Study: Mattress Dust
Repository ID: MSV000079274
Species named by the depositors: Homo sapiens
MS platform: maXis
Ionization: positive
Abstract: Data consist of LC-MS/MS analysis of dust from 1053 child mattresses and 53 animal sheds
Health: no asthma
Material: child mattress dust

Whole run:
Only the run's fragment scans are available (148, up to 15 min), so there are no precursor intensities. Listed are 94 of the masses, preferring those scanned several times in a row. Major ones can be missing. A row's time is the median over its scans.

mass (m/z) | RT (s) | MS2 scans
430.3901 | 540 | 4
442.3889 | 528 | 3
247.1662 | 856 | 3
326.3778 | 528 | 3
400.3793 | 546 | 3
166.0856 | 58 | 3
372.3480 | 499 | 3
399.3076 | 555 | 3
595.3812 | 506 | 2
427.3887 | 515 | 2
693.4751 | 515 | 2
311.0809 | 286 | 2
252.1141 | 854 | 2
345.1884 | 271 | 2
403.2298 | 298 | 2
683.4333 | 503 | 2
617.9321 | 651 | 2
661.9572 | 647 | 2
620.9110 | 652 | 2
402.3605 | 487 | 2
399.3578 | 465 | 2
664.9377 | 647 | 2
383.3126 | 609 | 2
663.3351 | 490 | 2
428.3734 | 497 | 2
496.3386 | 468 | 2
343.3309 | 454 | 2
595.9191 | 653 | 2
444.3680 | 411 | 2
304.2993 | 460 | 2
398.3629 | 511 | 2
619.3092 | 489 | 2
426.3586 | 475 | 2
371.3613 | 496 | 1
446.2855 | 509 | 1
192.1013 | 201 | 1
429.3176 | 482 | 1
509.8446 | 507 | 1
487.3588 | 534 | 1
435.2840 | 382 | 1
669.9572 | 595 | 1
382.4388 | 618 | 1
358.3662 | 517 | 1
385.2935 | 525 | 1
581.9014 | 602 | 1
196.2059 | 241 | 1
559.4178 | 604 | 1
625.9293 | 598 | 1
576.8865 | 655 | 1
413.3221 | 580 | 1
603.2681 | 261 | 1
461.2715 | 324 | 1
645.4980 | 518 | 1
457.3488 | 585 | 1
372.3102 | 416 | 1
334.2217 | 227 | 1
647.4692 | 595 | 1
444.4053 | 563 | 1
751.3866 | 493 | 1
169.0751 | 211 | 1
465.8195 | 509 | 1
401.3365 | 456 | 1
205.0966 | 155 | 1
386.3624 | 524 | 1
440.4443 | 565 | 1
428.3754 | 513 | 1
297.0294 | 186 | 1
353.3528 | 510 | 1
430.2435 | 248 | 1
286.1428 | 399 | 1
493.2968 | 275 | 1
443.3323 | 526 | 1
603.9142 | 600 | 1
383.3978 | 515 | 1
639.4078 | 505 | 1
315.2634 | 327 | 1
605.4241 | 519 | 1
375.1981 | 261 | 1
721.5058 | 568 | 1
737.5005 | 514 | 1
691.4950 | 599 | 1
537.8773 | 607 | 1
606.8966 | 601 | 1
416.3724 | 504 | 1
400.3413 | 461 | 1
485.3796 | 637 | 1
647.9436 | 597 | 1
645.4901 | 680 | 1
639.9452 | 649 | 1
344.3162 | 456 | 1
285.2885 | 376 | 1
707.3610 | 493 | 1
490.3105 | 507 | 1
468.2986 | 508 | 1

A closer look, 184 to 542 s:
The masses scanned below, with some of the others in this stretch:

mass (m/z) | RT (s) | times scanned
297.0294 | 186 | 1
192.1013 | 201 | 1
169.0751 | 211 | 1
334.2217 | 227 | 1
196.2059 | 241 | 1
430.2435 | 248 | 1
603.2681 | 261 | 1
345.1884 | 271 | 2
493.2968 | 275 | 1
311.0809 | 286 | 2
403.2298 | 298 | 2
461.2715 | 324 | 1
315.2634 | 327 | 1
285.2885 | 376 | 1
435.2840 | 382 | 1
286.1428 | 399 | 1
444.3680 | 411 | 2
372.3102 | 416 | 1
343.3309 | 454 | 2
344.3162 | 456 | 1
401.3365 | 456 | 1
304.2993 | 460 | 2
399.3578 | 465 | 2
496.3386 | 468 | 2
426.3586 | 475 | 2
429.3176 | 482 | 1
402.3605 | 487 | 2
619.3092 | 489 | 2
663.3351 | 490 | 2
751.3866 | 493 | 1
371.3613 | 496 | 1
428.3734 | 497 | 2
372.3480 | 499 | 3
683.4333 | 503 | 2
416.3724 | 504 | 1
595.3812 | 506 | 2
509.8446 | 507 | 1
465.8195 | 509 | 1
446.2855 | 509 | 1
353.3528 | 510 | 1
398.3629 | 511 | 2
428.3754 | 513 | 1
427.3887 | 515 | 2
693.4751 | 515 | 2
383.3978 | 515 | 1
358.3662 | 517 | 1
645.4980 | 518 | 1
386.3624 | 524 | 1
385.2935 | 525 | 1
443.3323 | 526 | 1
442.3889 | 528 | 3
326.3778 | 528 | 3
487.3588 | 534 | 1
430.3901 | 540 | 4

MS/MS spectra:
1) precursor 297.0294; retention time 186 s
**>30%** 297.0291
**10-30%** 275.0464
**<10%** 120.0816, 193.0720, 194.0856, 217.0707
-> The ion is C13H10N2NaO3S+.

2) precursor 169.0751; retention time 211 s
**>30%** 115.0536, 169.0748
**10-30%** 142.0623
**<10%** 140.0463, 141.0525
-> [M+H]+ of C11H8N2; best candidate, uncertain: Norharman, c1ccc2c(c1)[nH]c1cnccc12.
Assigned peaks:
- 169.0748 = C11H9N2+ precursor
- 115.0536 = C9H7+
Chance of each structure for C11H8N2 [M+H]+:
- 0.53 Norharman, c1ccc2c(c1)[nH]c1cnccc12
- 0.04 5-Carboline, c1ccc2c(c1)[nH]c1ccncc12
- 0.43 other

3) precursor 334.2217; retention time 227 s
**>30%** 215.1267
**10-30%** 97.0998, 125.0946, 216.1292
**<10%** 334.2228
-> Ranked ion formulas (unconfirmed): C16H32NO6+, score 0.62. Assuming C16H32NO6+: assigned ions: 215.1267 C11H19O4+, 125.0946 C8H13O+, 97.0998 C7H13+.

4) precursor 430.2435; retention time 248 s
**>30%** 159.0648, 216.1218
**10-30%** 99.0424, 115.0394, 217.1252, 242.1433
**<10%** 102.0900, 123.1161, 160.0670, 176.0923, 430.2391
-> [M+H]+ of C21H35NO8, probably COC(=O)CCC(=O)OCCN1C(C)(C)CC(OC(=O)CCC(=O)OC)CC1(C)C. Likely class: Carboxylic acids and derivatives.
Assigned peaks:
- 430.2391 = C21H36NO8+ precursor
- 216.1218 = C10H18NO4+
- 176.0923 = C7H14NO4+
- 159.0648 = C7H11O4+ from *CCOC(=O)CCC(=O)OC
- 123.1161 = C9H15+
- 115.0394 = C5H7O3+ from *C(=O)CCC(=O)OC
- 102.0900 = C5H12NO+
- 99.0424 = C5H7O2+
Chance of each structure for C21H35NO8 [M+H]+:
- 0.78 COC(=O)CCC(=O)OCCN1C(C)(C)CC(OC(=O)CCC(=O)OC)CC1(C)C
- 0.22 other

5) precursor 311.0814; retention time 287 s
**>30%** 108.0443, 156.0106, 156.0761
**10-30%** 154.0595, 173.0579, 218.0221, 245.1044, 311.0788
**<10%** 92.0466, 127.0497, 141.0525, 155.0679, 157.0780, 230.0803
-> [M+H]+ of C12H14N4O4S, probably Sulfadimethoxine, COc1cc(NS(=O)(=O)c2ccc(N)cc2)nc(OC)n1. Likely class: Benzene and substituted derivatives.
Assigned peaks:
- 311.0788 = C12H15N4O4S+ precursor
- 245.1044 = C12H13N4O2+
- 156.0761 = C6H10N3O2+ from *Nc1cc(OC)nc(OC)n1
- 156.0106 = C6H6NO2S+ from *S(=O)(=O)c1ccc(N)cc1
- 154.0595 = C6H8N3O2+ from *Nc1cc(OC)nc(OC)n1
- 127.0497 = C5H7N2O2+
- 108.0443 = C6H6NO+
Chance of each structure for C12H14N4O4S [M+H]+:
- 0.78 Sulfadimethoxine, COc1cc(NS(=O)(=O)c2ccc(N)cc2)nc(OC)n1
- 0.09 sulphamoprine, COc1cc(OC)nc(NS(=O)(=O)c2ccc(N)cc2)n1
- 0.05 Sulfadoxine, COc1ncnc(NS(=O)(=O)c2ccc(N)cc2)c1OC
- 0.08 other

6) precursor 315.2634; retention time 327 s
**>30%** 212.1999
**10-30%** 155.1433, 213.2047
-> [M+H]+ of C17H34N2O3; best candidate, uncertain: 2-[3-(decanoylamino)propyl-dimethylazaniumyl]acetate, CCCCCCCCCC(=O)NCCC[N+](C)(C)CC(=O)[O-].
Assigned peaks:
- 212.1999 = C13H26NO+
- 155.1433 = C10H19O+
Chance of each structure for C17H34N2O3 [M+H]+:
- 0.54 2-[3-(decanoylamino)propyl-dimethylazaniumyl]acetate, CCCCCCCCCC(=O)NCCC[N+](C)(C)CC(=O)[O-]
- 0.46 other

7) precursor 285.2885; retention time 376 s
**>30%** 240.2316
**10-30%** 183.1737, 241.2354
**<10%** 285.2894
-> [M+H]+ of C17H36N2O; probably N-[3-(Dimethylamino)propyl]dodecanamide, CCCCCCCCCCCC(=O)NCCCN(C)C or a near isomer. Likely class: Fatty Acyls.
Assigned peaks:
- 285.2894 = C17H37N2O+ precursor
- 240.2316 = C15H30NO+
- 183.1737 = C12H23O+

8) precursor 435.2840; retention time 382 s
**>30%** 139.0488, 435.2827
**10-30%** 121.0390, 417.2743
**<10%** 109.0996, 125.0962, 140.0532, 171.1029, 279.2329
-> C24H39N2O5+; most likely C24H38N2O5 as [M+H]+. No structure assigned.
Assigned peaks:
- 435.2827 = C24H39N2O5+ precursor
- 417.2743 = C24H37N2O4+
- 279.2329 = C18H31O2+
- 171.1029 = C9H15O3+
- 139.0488 = C6H7N2O2+
- 125.0962 = C8H13O+
- 121.0390 = C6H5N2O+
- 109.0996 = C8H13+
Chance of each structure for C24H38N2O5 [M+H]+:
- 0.11 O=C(O)CCCCCCCCCCCCCCCCC(=O)Nc1ncccc1C(=O)O (in silico)
- 0.89 other

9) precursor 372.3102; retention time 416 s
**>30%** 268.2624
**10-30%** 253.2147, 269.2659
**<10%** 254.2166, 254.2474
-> Best ion formula, uncertain: C21H42NO4+.
Assigned peaks:
- 268.2624 = C17H34NO+
- 254.2474 = C16H32NO+
- 253.2147 = C16H29O2+

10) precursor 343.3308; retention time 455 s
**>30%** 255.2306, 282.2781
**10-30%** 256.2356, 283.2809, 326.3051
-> C20H43N2O2+; most likely C20H42N2O2 as [M+H]+. No structure assigned.
Assigned peaks:
- 326.3051 = C20H40NO2+
- 282.2781 = C18H36NO+
- 255.2306 = C16H31O2+

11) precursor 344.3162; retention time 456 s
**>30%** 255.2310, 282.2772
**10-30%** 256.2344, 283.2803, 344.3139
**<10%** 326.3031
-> Best ion formula, uncertain: C20H42NO3+.
Assigned peaks:
- 344.3139 = C20H42NO3+ precursor
- 326.3031 = C20H40NO2+
- 282.2772 = C18H36NO+
- 255.2310 = C16H31O2+

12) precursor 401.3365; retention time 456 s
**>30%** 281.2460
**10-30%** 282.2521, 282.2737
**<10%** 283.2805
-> C22H45N2O4+; most likely C22H44N2O4 as [M+H]+. No structure assigned.
Assigned peaks:
- 281.2460 = C18H33O2+
Chance of each structure for C22H44N2O4 [M+H]+:
- 0.46 CCCCCCCCCCCCCCCC(=O)NCCN(CCO)CC(=O)O
- 0.54 other

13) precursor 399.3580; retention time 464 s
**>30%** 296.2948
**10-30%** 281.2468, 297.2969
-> [M+H]+ of C23H46N2O3; probably pendecamaine, CCCCCCCCCCCCCCCC(=O)NCCC[N+](C)(C)CC(=O)[O-] or a near isomer. Likely class: Carboxylic acids and derivatives.
Assigned peaks:
- 296.2948 = C19H38NO+
- 281.2468 = C18H33O2+

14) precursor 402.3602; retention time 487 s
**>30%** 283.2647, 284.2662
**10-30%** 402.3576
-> [M]+ of C23H48NO4; probably 2-hexadecanoyloxyethyl-bis(2-hydroxyethyl)-methylazanium, CCCCCCCCCCCCCCCC(=O)OCC[N+](C)(CCO)CCO or a near isomer.
Assigned peaks:
- 402.3576 = C23H48NO4+ precursor
- 283.2647 = C18H35O2+

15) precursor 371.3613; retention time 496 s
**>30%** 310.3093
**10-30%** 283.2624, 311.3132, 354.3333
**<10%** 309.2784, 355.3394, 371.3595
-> C22H47N2O2+; most likely C22H46N2O2 as [M+H]+. No structure assigned.
Assigned peaks:
- 371.3595 = C22H47N2O2+ precursor
- 354.3333 = C22H44NO2+
- 310.3093 = C20H40NO+
- 283.2624 = C18H35O2+

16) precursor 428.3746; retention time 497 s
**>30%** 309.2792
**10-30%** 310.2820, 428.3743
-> [M]+ of C25H50NO4; a weak lead is CCCCCCCCC=CCCCCCCCC(=O)OCC[N+](C)(CCO)CCO or something close to it.
Assigned peaks:
- 428.3743 = C25H50NO4+ precursor
- 309.2792 = C20H37O2+

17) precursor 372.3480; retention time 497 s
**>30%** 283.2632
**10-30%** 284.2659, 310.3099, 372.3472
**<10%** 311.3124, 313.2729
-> C22H46NO3+; most likely C22H45NO3 as [M+H]+. No structure assigned.
Assigned peaks:
- 372.3472 = C22H46NO3+ precursor
- 313.2729 = C19H37O3+
- 310.3099 = C20H40NO+
- 283.2632 = C18H35O2+
Chance of each structure for C22H46NO3 [M]+:
- 0.11 2-hexadecanoyloxyethyl-(2-hydroxyethyl)-dimethylazanium, CCCCCCCCCCCCCCCC(=O)OCC[N+](C)(C)CCO
- 0.89 other

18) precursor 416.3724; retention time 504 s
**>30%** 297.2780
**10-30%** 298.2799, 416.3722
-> Best ion formula, uncertain: C24H50NO4+.
Assigned peaks:
- 416.3722 = C24H50NO4+ precursor
- 297.2780 = C19H37O2+
Chance of each structure for C24H50NO4 [M]+:
- 0.11 CCCCCCCCCCCCCCCCC(=O)OCC[N+](C)(CCO)CCO (in silico)
- 0.89 other

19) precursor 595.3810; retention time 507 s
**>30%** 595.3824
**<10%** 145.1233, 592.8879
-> Best ion formula, uncertain: C33H55O9+. This scan alone may not settle the call.

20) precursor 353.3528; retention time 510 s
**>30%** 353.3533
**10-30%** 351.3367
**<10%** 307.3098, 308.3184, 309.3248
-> Best ion formula, uncertain: C22H45N2O+.

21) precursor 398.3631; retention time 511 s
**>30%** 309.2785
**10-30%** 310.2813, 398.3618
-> [M]+ of C24H48NO3; a weak lead is CCCCCCCCC=CCCCCCCCC(=O)OCC[N+](C)(C)CCO or something close to it. Likely class: Fatty Acyls.
Assigned peaks:
- 398.3618 = C24H48NO3+ precursor
- 309.2785 = C20H37O2+

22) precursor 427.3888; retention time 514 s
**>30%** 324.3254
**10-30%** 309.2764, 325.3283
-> [M+H]+ of C25H50N2O3; a weak lead is carboxymethyl-dimethyl-[3-(octadecanoylamino)propyl]azanium, CCCCCCCCCCCCCCCCCC(=O)NCCC[N+](C)(C)CC(=O)[O-] or something close to it.
Assigned peaks:
- 324.3254 = C21H42NO+
- 309.2764 = C20H37O2+

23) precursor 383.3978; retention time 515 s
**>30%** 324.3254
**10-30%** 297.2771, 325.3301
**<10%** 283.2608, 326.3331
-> [M]+ of C24H51N2O; a weak lead is trimethyl-[3-(octadecanoylamino)propyl]azanium, CCCCCCCCCCCCCCCCCC(=O)NCCC[N+](C)(C)C or something close to it.
Assigned peaks:
- 324.3254 = C21H42NO+
Chance of each structure for C24H51N2O [M]+:
- 0.42 trimethyl-[3-(octadecanoylamino)propyl]azanium, CCCCCCCCCCCCCCCCCC(=O)NCCC[N+](C)(C)C
- 0.04 trimethyl-[2-[methyl(octadecanoyl)amino]ethyl]azanium, CCCCCCCCCCCCCCCCCC(=O)N(C)CC[N+](C)(C)C
- 0.54 other

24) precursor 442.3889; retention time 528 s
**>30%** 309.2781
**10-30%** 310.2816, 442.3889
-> Best ion formula, uncertain: C26H52NO4+. This scan alone may not settle the call.
Assigned peaks:
- 442.3889 = C26H52NO4+ precursor
- 309.2781 = C20H37O2+

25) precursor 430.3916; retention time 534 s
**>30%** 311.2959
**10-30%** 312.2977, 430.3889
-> [M]+ of C25H52NO4; a weak lead is bis(2-hydroxyethyl)-methyl-(2-octadecanoyloxyethyl)azanium, CCCCCCCCCCCCCCCCCC(=O)OCC[N+](C)(CCO)CCO or something close to it.
Assigned peaks:
- 430.3889 = C25H52NO4+ precursor
- 311.2959 = C20H39O2+

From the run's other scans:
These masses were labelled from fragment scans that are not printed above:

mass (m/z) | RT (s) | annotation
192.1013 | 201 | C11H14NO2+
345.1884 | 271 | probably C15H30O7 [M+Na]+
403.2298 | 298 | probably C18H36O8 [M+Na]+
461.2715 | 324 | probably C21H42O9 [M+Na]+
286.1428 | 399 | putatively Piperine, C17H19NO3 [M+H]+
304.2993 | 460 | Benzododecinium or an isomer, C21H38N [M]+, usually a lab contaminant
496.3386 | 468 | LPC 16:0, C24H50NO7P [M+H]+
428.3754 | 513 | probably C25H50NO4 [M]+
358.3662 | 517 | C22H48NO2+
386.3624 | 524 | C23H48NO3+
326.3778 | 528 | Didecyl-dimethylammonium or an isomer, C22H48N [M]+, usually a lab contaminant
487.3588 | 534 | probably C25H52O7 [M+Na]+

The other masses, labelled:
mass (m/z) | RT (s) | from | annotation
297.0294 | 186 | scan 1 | probably C13H10N2NaO3S+
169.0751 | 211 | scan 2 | tentatively Norharman, C11H8N2 [M+H]+
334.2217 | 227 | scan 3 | not assigned
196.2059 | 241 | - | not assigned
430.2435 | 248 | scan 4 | likely COC(=O)CCC(=O)OCCN1C(C)(C)CC(OC(=O)CCC(=O)OC)CC1(C)C, C21H35NO8 [M+H]+, usually a lab contaminant
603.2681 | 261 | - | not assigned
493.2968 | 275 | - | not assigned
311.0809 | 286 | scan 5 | likely Sulfadimethoxine, C12H14N4O4S [M+H]+, often an added standard
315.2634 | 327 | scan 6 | tentatively 2-[3-(decanoylamino)propyl-dimethylazaniumyl]acetate, C17H34N2O3 [M+H]+, usually a lab contaminant
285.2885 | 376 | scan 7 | likely N-[3-(Dimethylamino)propyl]dodecanamide or an isomer, C17H36N2O [M+H]+, usually a lab contaminant
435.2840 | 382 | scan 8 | probably C24H38N2O5 [M+H]+
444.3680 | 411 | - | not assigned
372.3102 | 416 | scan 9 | tentatively C21H42NO4+
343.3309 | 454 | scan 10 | probably C20H42N2O2 [M+H]+
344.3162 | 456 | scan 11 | tentatively C20H42NO3+
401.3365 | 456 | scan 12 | probably C22H44N2O4 [M+H]+
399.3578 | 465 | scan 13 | likely pendecamaine or an isomer, C23H46N2O3 [M+H]+, usually a lab contaminant
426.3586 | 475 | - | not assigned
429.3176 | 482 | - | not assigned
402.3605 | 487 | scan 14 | likely 2-hexadecanoyloxyethyl-bis(2-hydroxyethyl)-methylazanium or an isomer, C23H48NO4 [M]+, usually a lab contaminant
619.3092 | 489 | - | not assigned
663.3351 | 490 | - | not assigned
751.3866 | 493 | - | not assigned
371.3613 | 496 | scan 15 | probably C22H46N2O2 [M+H]+
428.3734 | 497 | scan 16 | tentatively CCCCCCCCC=CCCCCCCCC(=O)OCC[N+](C)(CCO)CCO or an isomer, C25H50NO4 [M]+, usually a lab contaminant
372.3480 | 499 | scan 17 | probably C22H45NO3 [M+H]+
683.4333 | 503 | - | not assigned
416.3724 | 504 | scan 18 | tentatively C24H50NO4+
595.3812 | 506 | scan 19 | tentatively C33H55O9+
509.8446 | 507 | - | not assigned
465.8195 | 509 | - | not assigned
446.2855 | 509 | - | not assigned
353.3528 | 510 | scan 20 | tentatively C22H45N2O+
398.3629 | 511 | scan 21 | tentatively CCCCCCCCC=CCCCCCCCC(=O)OCC[N+](C)(C)CCO or an isomer, C24H48NO3 [M]+, usually a lab contaminant
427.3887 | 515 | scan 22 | tentatively carboxymethyl-dimethyl-[3-(octadecanoylamino)propyl]azanium or an isomer, C25H50N2O3 [M+H]+, usually a lab contaminant
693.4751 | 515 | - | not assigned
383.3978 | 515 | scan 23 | tentatively trimethyl-[3-(octadecanoylamino)propyl]azanium or an isomer, C24H51N2O [M]+
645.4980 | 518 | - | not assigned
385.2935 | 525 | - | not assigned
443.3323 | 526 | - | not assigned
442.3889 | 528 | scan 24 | tentatively C26H52NO4+
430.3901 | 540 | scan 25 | tentatively bis(2-hydroxyethyl)-methyl-(2-octadecanoyloxyethyl)azanium or an isomer, C25H52NO4 [M]+, usually a lab contaminant